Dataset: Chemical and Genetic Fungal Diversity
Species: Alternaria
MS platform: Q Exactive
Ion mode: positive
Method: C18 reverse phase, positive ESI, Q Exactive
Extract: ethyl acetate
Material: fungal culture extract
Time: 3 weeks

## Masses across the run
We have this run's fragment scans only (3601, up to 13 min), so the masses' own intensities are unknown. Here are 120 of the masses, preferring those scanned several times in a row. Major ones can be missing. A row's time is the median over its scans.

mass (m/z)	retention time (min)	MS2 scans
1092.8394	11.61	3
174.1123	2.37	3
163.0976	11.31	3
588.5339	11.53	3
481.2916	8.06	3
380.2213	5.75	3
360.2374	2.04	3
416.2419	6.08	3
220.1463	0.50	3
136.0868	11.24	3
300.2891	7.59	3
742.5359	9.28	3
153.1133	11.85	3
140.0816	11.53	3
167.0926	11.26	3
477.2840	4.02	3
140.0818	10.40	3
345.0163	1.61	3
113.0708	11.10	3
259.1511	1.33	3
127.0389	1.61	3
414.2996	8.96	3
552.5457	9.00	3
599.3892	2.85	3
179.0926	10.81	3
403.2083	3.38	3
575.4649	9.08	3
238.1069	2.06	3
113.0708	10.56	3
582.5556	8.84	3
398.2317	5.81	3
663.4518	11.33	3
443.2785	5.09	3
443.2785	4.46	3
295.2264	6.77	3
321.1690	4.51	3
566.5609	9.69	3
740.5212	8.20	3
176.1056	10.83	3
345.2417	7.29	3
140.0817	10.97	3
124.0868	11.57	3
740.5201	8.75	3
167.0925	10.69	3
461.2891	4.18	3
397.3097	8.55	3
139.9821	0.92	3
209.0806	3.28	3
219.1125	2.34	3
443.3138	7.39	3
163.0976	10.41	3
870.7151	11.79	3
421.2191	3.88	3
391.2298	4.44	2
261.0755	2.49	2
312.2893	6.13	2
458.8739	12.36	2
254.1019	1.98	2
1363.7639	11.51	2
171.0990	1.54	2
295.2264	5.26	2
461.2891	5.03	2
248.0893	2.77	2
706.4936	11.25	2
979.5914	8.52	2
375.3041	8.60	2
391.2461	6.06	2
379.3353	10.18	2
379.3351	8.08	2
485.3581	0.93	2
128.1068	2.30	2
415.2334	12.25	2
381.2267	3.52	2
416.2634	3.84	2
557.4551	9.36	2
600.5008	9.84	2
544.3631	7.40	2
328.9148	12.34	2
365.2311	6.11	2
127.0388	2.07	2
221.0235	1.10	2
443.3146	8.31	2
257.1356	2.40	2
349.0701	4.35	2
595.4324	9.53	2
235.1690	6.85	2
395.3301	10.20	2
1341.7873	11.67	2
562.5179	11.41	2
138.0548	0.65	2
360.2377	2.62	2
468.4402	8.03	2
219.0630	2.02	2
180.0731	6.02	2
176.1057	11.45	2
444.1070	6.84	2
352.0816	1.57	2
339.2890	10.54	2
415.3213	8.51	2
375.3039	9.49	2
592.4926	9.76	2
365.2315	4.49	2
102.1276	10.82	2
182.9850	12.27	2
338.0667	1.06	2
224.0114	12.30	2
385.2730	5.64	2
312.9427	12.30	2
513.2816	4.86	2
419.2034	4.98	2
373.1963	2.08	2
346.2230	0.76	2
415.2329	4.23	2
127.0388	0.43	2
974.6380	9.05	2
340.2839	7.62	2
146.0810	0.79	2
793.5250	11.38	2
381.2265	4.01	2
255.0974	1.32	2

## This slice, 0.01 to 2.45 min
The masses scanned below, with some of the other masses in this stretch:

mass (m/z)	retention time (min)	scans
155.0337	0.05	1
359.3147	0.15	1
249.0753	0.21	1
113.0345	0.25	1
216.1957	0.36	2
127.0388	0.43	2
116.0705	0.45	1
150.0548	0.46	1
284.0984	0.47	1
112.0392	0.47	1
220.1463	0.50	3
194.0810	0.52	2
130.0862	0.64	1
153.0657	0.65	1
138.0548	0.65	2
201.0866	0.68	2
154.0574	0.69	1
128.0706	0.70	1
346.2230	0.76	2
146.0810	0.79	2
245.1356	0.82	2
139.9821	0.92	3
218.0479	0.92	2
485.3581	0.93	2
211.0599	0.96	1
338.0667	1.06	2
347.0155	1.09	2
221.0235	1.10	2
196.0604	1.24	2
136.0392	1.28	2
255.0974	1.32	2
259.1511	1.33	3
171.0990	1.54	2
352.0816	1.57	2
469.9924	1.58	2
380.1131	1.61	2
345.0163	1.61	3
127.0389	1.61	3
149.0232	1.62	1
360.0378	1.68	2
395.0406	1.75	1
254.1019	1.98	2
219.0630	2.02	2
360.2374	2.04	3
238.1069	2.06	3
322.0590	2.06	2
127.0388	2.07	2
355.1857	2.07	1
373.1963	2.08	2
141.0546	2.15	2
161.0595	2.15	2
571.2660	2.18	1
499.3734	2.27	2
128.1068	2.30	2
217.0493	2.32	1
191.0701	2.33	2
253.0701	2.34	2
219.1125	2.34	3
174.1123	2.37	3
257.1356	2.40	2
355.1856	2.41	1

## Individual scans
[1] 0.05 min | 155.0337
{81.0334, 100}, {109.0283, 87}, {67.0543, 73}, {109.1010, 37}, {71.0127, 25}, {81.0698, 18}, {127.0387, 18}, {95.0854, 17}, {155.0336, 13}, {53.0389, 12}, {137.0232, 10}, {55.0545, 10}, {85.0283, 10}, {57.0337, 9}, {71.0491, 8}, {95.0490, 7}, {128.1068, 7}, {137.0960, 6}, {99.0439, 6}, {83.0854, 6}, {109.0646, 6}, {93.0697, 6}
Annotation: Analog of 2-(hydroxymethyl)benzoic acid (O=C(O)c1ccccc1CO); mass difference +1.9793, +O -CH2. Likely C7H6O4, observed as [M+H]+. The scaffold is a hypothesis.
Annotated peaks:
  m/z 155.0336 C7H7O4+ (precursor)
  m/z 137.0232 C7H5O3+ loss of H2O
  m/z 127.0387 C6H7O3+ loss of CO
  m/z 109.0283 C6H5O2+ loss of CH2O2
  m/z 99.0439 C5H7O2+ loss of C2O2
  m/z 85.0283 C4H5O2+ loss of C3H2O2
  m/z 81.0334 C5H5O+ loss of C2H2O3
  m/z 71.0491 C4H7O+ loss of C3O3
  m/z 71.0127 C3H3O2+ loss of C4H4O2
  m/z 67.0543 C5H7+ loss of C2O4
  m/z 57.0337 C3H5O+ loss of C4H2O3
  m/z 55.0545 C4H7+ loss of C3O4
  m/z 53.0389 C4H5+

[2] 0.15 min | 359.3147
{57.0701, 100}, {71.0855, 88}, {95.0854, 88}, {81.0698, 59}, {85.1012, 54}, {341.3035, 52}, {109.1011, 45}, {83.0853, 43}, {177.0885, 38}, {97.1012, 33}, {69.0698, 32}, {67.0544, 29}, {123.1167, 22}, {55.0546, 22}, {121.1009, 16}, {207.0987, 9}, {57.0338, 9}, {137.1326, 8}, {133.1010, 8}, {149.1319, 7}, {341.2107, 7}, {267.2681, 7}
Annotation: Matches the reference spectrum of MG 18:0: C21H42O4, ion [M+H]+.
Annotated peaks:
  m/z 341.3035 C21H41O3+ loss of H2O
  m/z 137.1326 C10H17+
  m/z 123.1167 C9H15+
  m/z 109.1011 C8H13+
  m/z 97.1012 C7H13+
  m/z 95.0854 C7H11+
  m/z 85.1012 C6H13+
  m/z 83.0853 C6H11+
  m/z 81.0698 C6H9+
  m/z 71.0855 C5H11+
  m/z 69.0698 C5H9+
  m/z 67.0544 C5H7+
  m/z 57.0701 C4H9+
  m/z 57.0338 C3H5O+
  m/z 55.0546 C4H7+

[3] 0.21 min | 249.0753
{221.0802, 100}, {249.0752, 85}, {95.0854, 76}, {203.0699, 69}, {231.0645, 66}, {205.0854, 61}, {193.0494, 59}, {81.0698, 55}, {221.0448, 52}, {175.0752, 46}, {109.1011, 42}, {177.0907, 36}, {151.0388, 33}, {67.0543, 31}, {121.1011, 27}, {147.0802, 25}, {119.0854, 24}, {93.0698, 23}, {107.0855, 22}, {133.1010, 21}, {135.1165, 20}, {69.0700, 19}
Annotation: The ion is C13H13O5+. Confidence 0.98.
Annotated peaks:
  m/z 249.0752 C13H13O5+ (precursor)
  m/z 231.0645 C13H11O4+ loss of H2O
  m/z 221.0802 C12H13O4+ loss of CO
  m/z 221.0448 C11H9O5+ loss of C2H4
  m/z 205.0854 C12H13O3+ loss of CO2
  m/z 203.0699 C12H11O3+ loss of CH2O2
  m/z 193.0494 C10H9O4+ loss of C3H4O
  m/z 177.0907 C11H13O2+ loss of C2O3
  m/z 175.0752 C11H11O2+ loss of C2H2O3
  m/z 151.0388 C8H7O3+ loss of C5H6O2
  m/z 147.0802 C10H11O+
  m/z 133.1010 C10H13+
  m/z 119.0854 C9H11+
  m/z 93.0698 C7H9+
  m/z 81.0698 C6H9+
  m/z 69.0700 C5H9+
  m/z 67.0543 C5H7+

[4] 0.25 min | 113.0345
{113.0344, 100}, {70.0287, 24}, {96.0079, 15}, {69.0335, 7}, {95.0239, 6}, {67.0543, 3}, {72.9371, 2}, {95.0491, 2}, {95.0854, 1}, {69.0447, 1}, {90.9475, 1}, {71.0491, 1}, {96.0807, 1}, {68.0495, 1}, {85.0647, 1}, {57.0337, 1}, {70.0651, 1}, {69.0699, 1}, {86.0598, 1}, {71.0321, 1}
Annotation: Uracil, C4H4N2O2, [M+H]+, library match (level 2). SMILES O=c1cc[nH]c(=O)[nH]1.
Annotated peaks:
  m/z 113.0344 C4H5N2O2+ (precursor)
  m/z 96.0079 C4H2NO2+ loss of NH3
  m/z 95.0239 C4H3N2O+ loss of H2O
  m/z 70.0287 C3H4NO+ loss of HNCO
  m/z 69.0447 C3H5N2+ loss of CO2

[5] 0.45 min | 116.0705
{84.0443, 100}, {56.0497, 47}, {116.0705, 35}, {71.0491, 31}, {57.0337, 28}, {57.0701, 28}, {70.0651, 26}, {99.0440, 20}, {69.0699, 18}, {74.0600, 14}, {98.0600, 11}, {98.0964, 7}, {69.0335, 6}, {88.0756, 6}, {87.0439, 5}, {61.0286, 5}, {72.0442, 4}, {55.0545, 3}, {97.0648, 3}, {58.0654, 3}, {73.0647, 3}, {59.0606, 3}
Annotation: The ion is C5H10NO2+. Confidence 1.00.
Annotated peaks:
  m/z 116.0705 C5H10NO2+ (precursor)
  m/z 99.0440 C5H7O2+ loss of NH3
  m/z 98.0600 C5H8NO+ loss of H2O
  m/z 88.0756 C4H10NO+ loss of CO
  m/z 87.0439 C4H7O2+ loss of CH3N
  m/z 84.0443 C4H6NO+ loss of CH4O
  m/z 74.0600 C3H8NO+ loss of C2H2O
  m/z 71.0491 C4H7O+ loss of CH3NO
  m/z 70.0651 C4H8N+ loss of CH2O2
  m/z 69.0335 C4H5O+ loss of CH5NO
  m/z 61.0286 C2H5O2+ loss of C3H5N
  m/z 57.0701 C4H9+ loss of CHNO2
  m/z 57.0337 C3H5O+ loss of C2H5NO
  m/z 56.0497 C3H6N+ loss of C2H4O2

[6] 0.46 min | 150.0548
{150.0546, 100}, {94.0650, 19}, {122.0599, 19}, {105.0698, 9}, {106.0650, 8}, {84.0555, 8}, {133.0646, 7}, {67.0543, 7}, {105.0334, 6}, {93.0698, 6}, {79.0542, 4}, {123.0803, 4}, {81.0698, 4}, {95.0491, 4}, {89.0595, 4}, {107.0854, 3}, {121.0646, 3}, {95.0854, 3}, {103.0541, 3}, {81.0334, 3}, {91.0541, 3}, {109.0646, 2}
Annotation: The ion is C8H8NO2+. Confidence 1.00.
Annotated peaks:
  m/z 150.0546 C8H8NO2+ (precursor)
  m/z 122.0599 C7H8NO+ loss of CO
  m/z 106.0650 C7H8N+ loss of CO2
  m/z 105.0334 C7H5O+ loss of CH3NO
  m/z 95.0491 C6H7O+ loss of C2HNO
  m/z 94.0650 C6H8N+ loss of C2O2
  m/z 91.0541 C7H7+ loss of CHNO2
  m/z 81.0334 C5H5O+ loss of C3H3NO
  m/z 79.0542 C6H7+ loss of C2HNO2
  m/z 67.0543 C5H7+ loss of C3HNO2

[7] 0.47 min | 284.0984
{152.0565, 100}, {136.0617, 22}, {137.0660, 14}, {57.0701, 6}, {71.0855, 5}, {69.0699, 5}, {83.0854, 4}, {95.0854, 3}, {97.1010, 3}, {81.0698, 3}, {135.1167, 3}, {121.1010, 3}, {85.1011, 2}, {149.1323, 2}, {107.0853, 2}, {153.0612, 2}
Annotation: C10H14N5O5+; most likely C10H13N5O5 as [M+H]+. No structure assigned. Confidence 0.90.
Structure candidates for C10H13N5O5 [M+H]+, most likely first:
  Guanosine, Nc1nc2c(ncn2C2OC(CO)C(O)C2O)c(=O)[nH]1 13%
  Nc1c2ncn(C3OC(CO)C(O)C3O)c2nc[n+]1[O-] 5%
  not listed 82%
Annotated peaks:
  m/z 152.0565 C5H6N5O+
  m/z 136.0617 C5H6N5+
  m/z 83.0854 C6H11+
  m/z 71.0855 C5H11+
  m/z 69.0699 C5H9+
  m/z 57.0701 C4H9+

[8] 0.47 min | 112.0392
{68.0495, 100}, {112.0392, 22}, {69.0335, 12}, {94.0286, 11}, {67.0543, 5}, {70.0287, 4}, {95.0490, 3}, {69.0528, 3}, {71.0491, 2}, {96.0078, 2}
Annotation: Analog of 3-Furoic acid (O=C(O)c1ccoc1); mass difference -0.9840, +HN -O. So [M+H]+ of C5H5NO2. Probably O replaced by NH (such as acid to amide); the site is not known. Treat the relationship as a lead only.
Annotated peaks:
  m/z 112.0392 C5H6NO2+ (precursor)
  m/z 94.0286 C5H4NO+ loss of H2O
  m/z 70.0287 C3H4NO+ loss of C2H2O
  m/z 69.0335 C4H5O+ loss of HNCO
  m/z 68.0495 C4H6N+ loss of CO2

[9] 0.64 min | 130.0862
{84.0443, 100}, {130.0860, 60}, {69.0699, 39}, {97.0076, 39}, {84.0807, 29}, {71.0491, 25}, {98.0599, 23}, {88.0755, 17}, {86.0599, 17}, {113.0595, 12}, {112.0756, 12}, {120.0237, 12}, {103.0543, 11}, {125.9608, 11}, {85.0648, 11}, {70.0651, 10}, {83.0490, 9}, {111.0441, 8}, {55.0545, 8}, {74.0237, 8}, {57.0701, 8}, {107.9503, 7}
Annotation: The ion is C6H12NO2+. Confidence 0.98.
Annotated peaks:
  m/z 130.0860 C6H12NO2+ (precursor)
  m/z 113.0595 C6H9O2+ loss of NH3
  m/z 112.0756 C6H10NO+ loss of H2O
  m/z 98.0599 C5H8NO+ loss of CH4O
  m/z 88.0755 C4H10NO+ loss of C2H2O
  m/z 86.0599 C4H8NO+ loss of C2H4O
  m/z 85.0648 C5H9O+ loss of CH3NO
  m/z 84.0807 C5H10N+ loss of CH2O2
  m/z 84.0443 C4H6NO+ loss of C2H6O
  m/z 83.0490 C5H7O+ loss of CH5NO
  m/z 74.0237 C2H4NO2+ loss of C4H8
  m/z 71.0491 C4H7O+ loss of C2H5NO
  m/z 70.0651 C4H8N+ loss of C2H4O2
  m/z 69.0699 C5H9+ loss of CH3NO2
  m/z 57.0701 C4H9+ loss of C2H3NO2
  m/z 55.0545 C4H7+ loss of C2H5NO2

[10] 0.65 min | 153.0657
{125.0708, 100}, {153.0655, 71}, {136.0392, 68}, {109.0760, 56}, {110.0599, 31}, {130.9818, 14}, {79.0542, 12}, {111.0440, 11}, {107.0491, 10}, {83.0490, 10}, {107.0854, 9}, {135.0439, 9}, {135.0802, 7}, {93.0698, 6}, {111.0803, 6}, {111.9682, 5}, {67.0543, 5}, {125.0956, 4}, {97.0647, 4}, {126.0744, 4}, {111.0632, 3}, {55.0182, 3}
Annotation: C7H9N2O2+; most likely C7H8N2O2 as [M+H]+. No structure assigned. Confidence 0.94.
Annotated peaks:
  m/z 153.0655 C7H9N2O2+ (precursor)
  m/z 136.0392 C7H6NO2+ loss of NH3
  m/z 125.0708 C6H9N2O+ loss of CO
  m/z 111.0440 C6H7O2+ loss of CH2N2
  m/z 110.0599 C6H8NO+ loss of HNCO
  m/z 109.0760 C6H9N2+ loss of CO2
  m/z 83.0490 C5H7O+ loss of C2H2N2O
  m/z 79.0542 C6H7+ loss of CH2N2O2
  m/z 67.0543 C5H7+ loss of C2H2N2O2

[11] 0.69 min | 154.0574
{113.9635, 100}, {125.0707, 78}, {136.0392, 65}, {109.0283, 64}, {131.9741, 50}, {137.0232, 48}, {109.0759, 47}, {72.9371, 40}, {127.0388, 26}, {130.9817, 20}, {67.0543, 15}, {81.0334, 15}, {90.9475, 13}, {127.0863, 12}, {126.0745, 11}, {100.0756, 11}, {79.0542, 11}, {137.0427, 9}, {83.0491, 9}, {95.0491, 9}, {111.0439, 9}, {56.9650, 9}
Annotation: Low-mass fragments fit 109.0759 C6H9N2+, 79.0542 C6H7+.

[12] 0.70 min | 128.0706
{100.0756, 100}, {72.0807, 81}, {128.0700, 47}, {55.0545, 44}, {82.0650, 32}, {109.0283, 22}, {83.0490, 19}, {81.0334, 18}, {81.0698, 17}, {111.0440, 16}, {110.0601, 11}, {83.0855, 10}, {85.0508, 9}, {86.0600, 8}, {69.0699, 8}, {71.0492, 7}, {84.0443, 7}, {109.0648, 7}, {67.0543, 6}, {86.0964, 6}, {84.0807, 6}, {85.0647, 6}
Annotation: The ion is C6H10NO2+. Confidence 0.94.
Annotated peaks:
  m/z 128.0700 C6H10NO2+ (precursor)
  m/z 111.0440 C6H7O2+ loss of NH3
  m/z 110.0601 C6H8NO+ loss of H2O
  m/z 100.0756 C5H10NO+ loss of CO
  m/z 86.0600 C4H8NO+ loss of C2H2O
  m/z 85.0647 C5H9O+ loss of HNCO
  m/z 84.0807 C5H10N+ loss of CO2
  m/z 84.0443 C4H6NO+ loss of C2H4O
  m/z 83.0490 C5H7O+ loss of CH3NO
  m/z 82.0650 C5H8N+ loss of CH2O2
  m/z 81.0334 C5H5O+ loss of CH5NO
  m/z 72.0807 C4H10N+ loss of C2O2
  m/z 71.0492 C4H7O+ loss of C2H3NO
  m/z 69.0699 C5H9+ loss of CHNO2
  m/z 67.0543 C5H7+ loss of CH3NO2
  m/z 55.0545 C4H7+ loss of C2H3NO2

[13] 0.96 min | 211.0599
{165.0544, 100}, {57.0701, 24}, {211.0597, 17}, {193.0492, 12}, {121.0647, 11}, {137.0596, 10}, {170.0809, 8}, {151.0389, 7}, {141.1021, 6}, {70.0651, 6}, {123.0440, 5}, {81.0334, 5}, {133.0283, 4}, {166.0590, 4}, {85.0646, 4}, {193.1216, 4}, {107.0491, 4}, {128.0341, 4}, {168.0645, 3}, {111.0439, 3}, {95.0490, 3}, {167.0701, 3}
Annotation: C10H11O5+; most likely C10H10O5 as [M+H]+. No structure assigned. Confidence 0.86.
Annotated peaks:
  m/z 211.0597 C10H11O5+ (precursor)
  m/z 193.0492 C10H9O4+ loss of H2O
  m/z 165.0544 C9H9O3+ loss of CH2O2
  m/z 151.0389 C8H7O3+ loss of C2H4O2
  m/z 137.0596 C8H9O2+ loss of C2H2O3
  m/z 133.0283 C8H5O2+ loss of C2H6O3
  m/z 123.0440 C7H7O2+ loss of C3H4O3
  m/z 121.0647 C8H9O+ loss of C2H2O4
  m/z 81.0334 C5H5O+

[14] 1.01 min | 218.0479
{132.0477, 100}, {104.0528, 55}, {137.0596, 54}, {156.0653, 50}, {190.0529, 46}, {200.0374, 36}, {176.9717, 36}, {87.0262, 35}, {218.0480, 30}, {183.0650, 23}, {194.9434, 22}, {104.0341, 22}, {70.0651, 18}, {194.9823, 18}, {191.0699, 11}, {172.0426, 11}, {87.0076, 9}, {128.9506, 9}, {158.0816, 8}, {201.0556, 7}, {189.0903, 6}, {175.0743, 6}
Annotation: Tentative composition C8H12NO4S+. Confidence 0.78.
Annotated peaks:
  m/z 218.0480 C8H12NO4S+ (precursor)
  m/z 200.0374 C8H10NO3S+ loss of H2O
  m/z 190.0529 C7H12NO3S+ loss of CO
  m/z 172.0426 C7H10NO2S+ loss of CH2O2
  m/z 158.0816 C7H12NO3+ loss of COS
  m/z 156.0653 C7H10NO3+ loss of CH2OS
  m/z 137.0596 C8H9O2+ loss of H3NO2S
  m/z 132.0477 C5H10NOS+ loss of C3H2O3
  m/z 104.0528 C4H10NS+
  m/z 104.0341 C3H6NO3+
  m/z 87.0262 C4H7S+
  m/z 87.0076 C3H3O3+
  m/z 70.0651 C4H8N+

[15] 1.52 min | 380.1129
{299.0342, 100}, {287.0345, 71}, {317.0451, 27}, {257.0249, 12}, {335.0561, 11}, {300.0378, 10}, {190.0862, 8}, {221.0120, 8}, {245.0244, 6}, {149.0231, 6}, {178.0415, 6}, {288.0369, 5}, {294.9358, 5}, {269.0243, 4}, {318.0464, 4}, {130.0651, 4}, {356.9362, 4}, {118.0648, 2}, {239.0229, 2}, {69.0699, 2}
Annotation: Mass differences fit C2H7N to 335.0561.

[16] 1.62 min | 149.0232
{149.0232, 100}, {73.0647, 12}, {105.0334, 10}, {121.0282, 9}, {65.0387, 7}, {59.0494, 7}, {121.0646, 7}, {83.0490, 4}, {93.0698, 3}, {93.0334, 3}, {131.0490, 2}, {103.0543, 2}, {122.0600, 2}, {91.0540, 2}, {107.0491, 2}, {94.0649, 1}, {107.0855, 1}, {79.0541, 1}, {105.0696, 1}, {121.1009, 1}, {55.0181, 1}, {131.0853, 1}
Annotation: The ion is C8H5O3+.

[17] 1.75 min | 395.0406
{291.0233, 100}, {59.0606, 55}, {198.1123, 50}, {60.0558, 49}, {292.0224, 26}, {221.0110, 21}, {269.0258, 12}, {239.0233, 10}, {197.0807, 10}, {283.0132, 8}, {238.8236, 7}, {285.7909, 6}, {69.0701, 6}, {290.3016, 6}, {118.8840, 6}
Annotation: Low-mass fragments fit 69.0701 C5H9+, 59.0606 C2H7N2+.

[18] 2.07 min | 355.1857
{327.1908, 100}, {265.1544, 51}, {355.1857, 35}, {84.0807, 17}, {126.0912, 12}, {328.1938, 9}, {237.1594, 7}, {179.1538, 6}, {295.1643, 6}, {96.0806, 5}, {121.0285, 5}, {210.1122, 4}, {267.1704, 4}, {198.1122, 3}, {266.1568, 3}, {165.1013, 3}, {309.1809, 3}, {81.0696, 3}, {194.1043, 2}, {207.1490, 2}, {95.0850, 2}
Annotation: The ion is C17H27N2O6+. Confidence 0.99.
Annotated peaks:
  m/z 355.1857 C17H27N2O6+ (precursor)
  m/z 327.1908 C16H27N2O5+ loss of CO
  m/z 295.1643 C15H23N2O4+ loss of C2H4O2
  m/z 265.1544 C14H21N2O3+ loss of C3H6O3
  m/z 237.1594 C13H21N2O2+
  m/z 210.1122 C11H16NO3+
  m/z 179.1538 C11H19N2+
  m/z 126.0912 C7H12NO+
  m/z 121.0285 C7H5O2+
  m/z 96.0806 C6H10N+
  m/z 84.0807 C5H10N+

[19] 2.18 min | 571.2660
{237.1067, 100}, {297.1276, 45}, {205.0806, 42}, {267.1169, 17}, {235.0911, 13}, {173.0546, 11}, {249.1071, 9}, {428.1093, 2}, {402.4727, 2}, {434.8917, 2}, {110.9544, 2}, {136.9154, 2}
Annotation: The ion is C18H36N12NaO8+. Confidence 0.98.
Structure candidates for C9H18N6O4 [2M+Na]+, most likely first:
  COCN(CO)c1nc(N)nc(N(CO)COC)n1 (in silico) 14%
  COCN(COC)c1nc(N)nc(N(CO)CO)n1 6%
  COCNc1nc(NCOC)nc(N(CO)CO)n1 5%
  not listed 75%
Annotated peaks:
  m/z 297.1276 C9H18N6NaO4+
  m/z 267.1169 C8H16N6NaO3+
  m/z 237.1067 C7H14N6NaO2+
  m/z 235.0911 C7H12N6NaO2+
  m/z 205.0806 C6H10N6NaO+

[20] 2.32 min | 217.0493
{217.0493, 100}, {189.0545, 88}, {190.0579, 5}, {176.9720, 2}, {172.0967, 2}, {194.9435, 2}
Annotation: The ion is C12H9O4+. Confidence 1.00.
Structure candidates for C12H10O5 [M+H-H2O]+, most likely first:
  Cc1c(CC(=O)O)c(=O)oc2cc(O)ccc12 10%
  not listed 90%
Annotated peaks:
  m/z 217.0493 C12H9O4+ (precursor)
  m/z 189.0545 C11H9O3+ loss of CO

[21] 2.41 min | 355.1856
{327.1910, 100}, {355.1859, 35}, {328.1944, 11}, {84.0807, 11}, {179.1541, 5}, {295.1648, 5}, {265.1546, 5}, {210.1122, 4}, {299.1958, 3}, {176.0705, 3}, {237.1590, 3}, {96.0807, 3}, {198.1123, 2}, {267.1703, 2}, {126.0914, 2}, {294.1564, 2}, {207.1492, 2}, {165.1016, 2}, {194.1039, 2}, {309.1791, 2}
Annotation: The ion is C17H27N2O6+. Confidence 0.99.
Annotated peaks:
  m/z 355.1859 C17H27N2O6+ (precursor)
  m/z 327.1910 C16H27N2O5+ loss of CO
  m/z 295.1648 C15H23N2O4+ loss of C2H4O2
  m/z 265.1546 C14H21N2O3+ loss of C3H6O3
  m/z 179.1541 C11H19N2+
  m/z 84.0807 C5H10N+

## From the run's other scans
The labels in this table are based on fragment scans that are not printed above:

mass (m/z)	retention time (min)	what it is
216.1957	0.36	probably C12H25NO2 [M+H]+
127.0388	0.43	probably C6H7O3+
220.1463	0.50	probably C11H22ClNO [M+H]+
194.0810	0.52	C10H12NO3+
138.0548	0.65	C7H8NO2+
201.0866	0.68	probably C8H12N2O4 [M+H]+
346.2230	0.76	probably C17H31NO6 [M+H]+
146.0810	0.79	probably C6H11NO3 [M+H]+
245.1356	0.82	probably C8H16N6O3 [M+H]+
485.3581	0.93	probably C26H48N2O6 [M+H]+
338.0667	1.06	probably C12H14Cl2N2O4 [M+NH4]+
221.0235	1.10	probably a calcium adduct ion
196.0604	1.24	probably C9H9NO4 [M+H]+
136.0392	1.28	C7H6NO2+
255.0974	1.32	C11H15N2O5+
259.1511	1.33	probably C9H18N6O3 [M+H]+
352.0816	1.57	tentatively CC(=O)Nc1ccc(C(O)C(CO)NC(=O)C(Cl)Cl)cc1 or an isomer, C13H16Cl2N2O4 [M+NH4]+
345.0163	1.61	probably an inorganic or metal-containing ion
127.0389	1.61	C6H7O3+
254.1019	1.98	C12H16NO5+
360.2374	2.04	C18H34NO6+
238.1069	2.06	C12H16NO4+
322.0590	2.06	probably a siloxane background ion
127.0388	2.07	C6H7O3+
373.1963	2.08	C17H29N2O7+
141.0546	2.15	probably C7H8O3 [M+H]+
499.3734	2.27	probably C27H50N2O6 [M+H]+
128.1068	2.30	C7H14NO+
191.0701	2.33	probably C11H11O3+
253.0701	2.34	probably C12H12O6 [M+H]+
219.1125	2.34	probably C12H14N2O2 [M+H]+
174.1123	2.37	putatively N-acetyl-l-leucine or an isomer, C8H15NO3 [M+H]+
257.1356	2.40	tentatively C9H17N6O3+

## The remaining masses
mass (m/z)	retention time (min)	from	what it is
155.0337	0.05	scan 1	probably C7H6O4 [M+H]+
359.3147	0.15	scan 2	putatively MG 18:0, C21H42O4 [M+H]+
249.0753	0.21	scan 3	C13H13O5+
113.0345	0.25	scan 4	putatively Uracil, C4H4N2O2 [M+H]+
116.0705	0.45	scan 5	C5H10NO2+
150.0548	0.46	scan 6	C8H8NO2+
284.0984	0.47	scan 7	probably C10H13N5O5 [M+H]+
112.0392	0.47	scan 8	probably C5H5NO2 [M+H]+
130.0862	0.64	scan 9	C6H12NO2+
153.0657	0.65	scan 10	probably C7H8N2O2 [M+H]+
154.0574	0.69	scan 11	unknown
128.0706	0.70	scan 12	C6H10NO2+
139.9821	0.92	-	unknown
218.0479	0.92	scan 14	tentatively C8H12NO4S+
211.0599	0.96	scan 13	probably C10H10O5 [M+H]+
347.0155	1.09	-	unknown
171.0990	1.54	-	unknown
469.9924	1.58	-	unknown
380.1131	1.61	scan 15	unknown
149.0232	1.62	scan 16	probably C8H5O3+
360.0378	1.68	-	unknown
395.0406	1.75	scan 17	unknown
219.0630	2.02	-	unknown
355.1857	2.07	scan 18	C17H27N2O6+
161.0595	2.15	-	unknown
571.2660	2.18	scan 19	C18H36N12NaO8+
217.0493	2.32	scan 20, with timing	probably [M+H-2H2O]+ of the molecule that gives 253.0701 (C12H12O6)
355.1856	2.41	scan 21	C17H27N2O6+

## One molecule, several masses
- At 2.34 min, 2 masses probably come from one molecule, C12H12O6: 253.0701 [M+H]+ and 217.0493 [M+H-2H2O]+.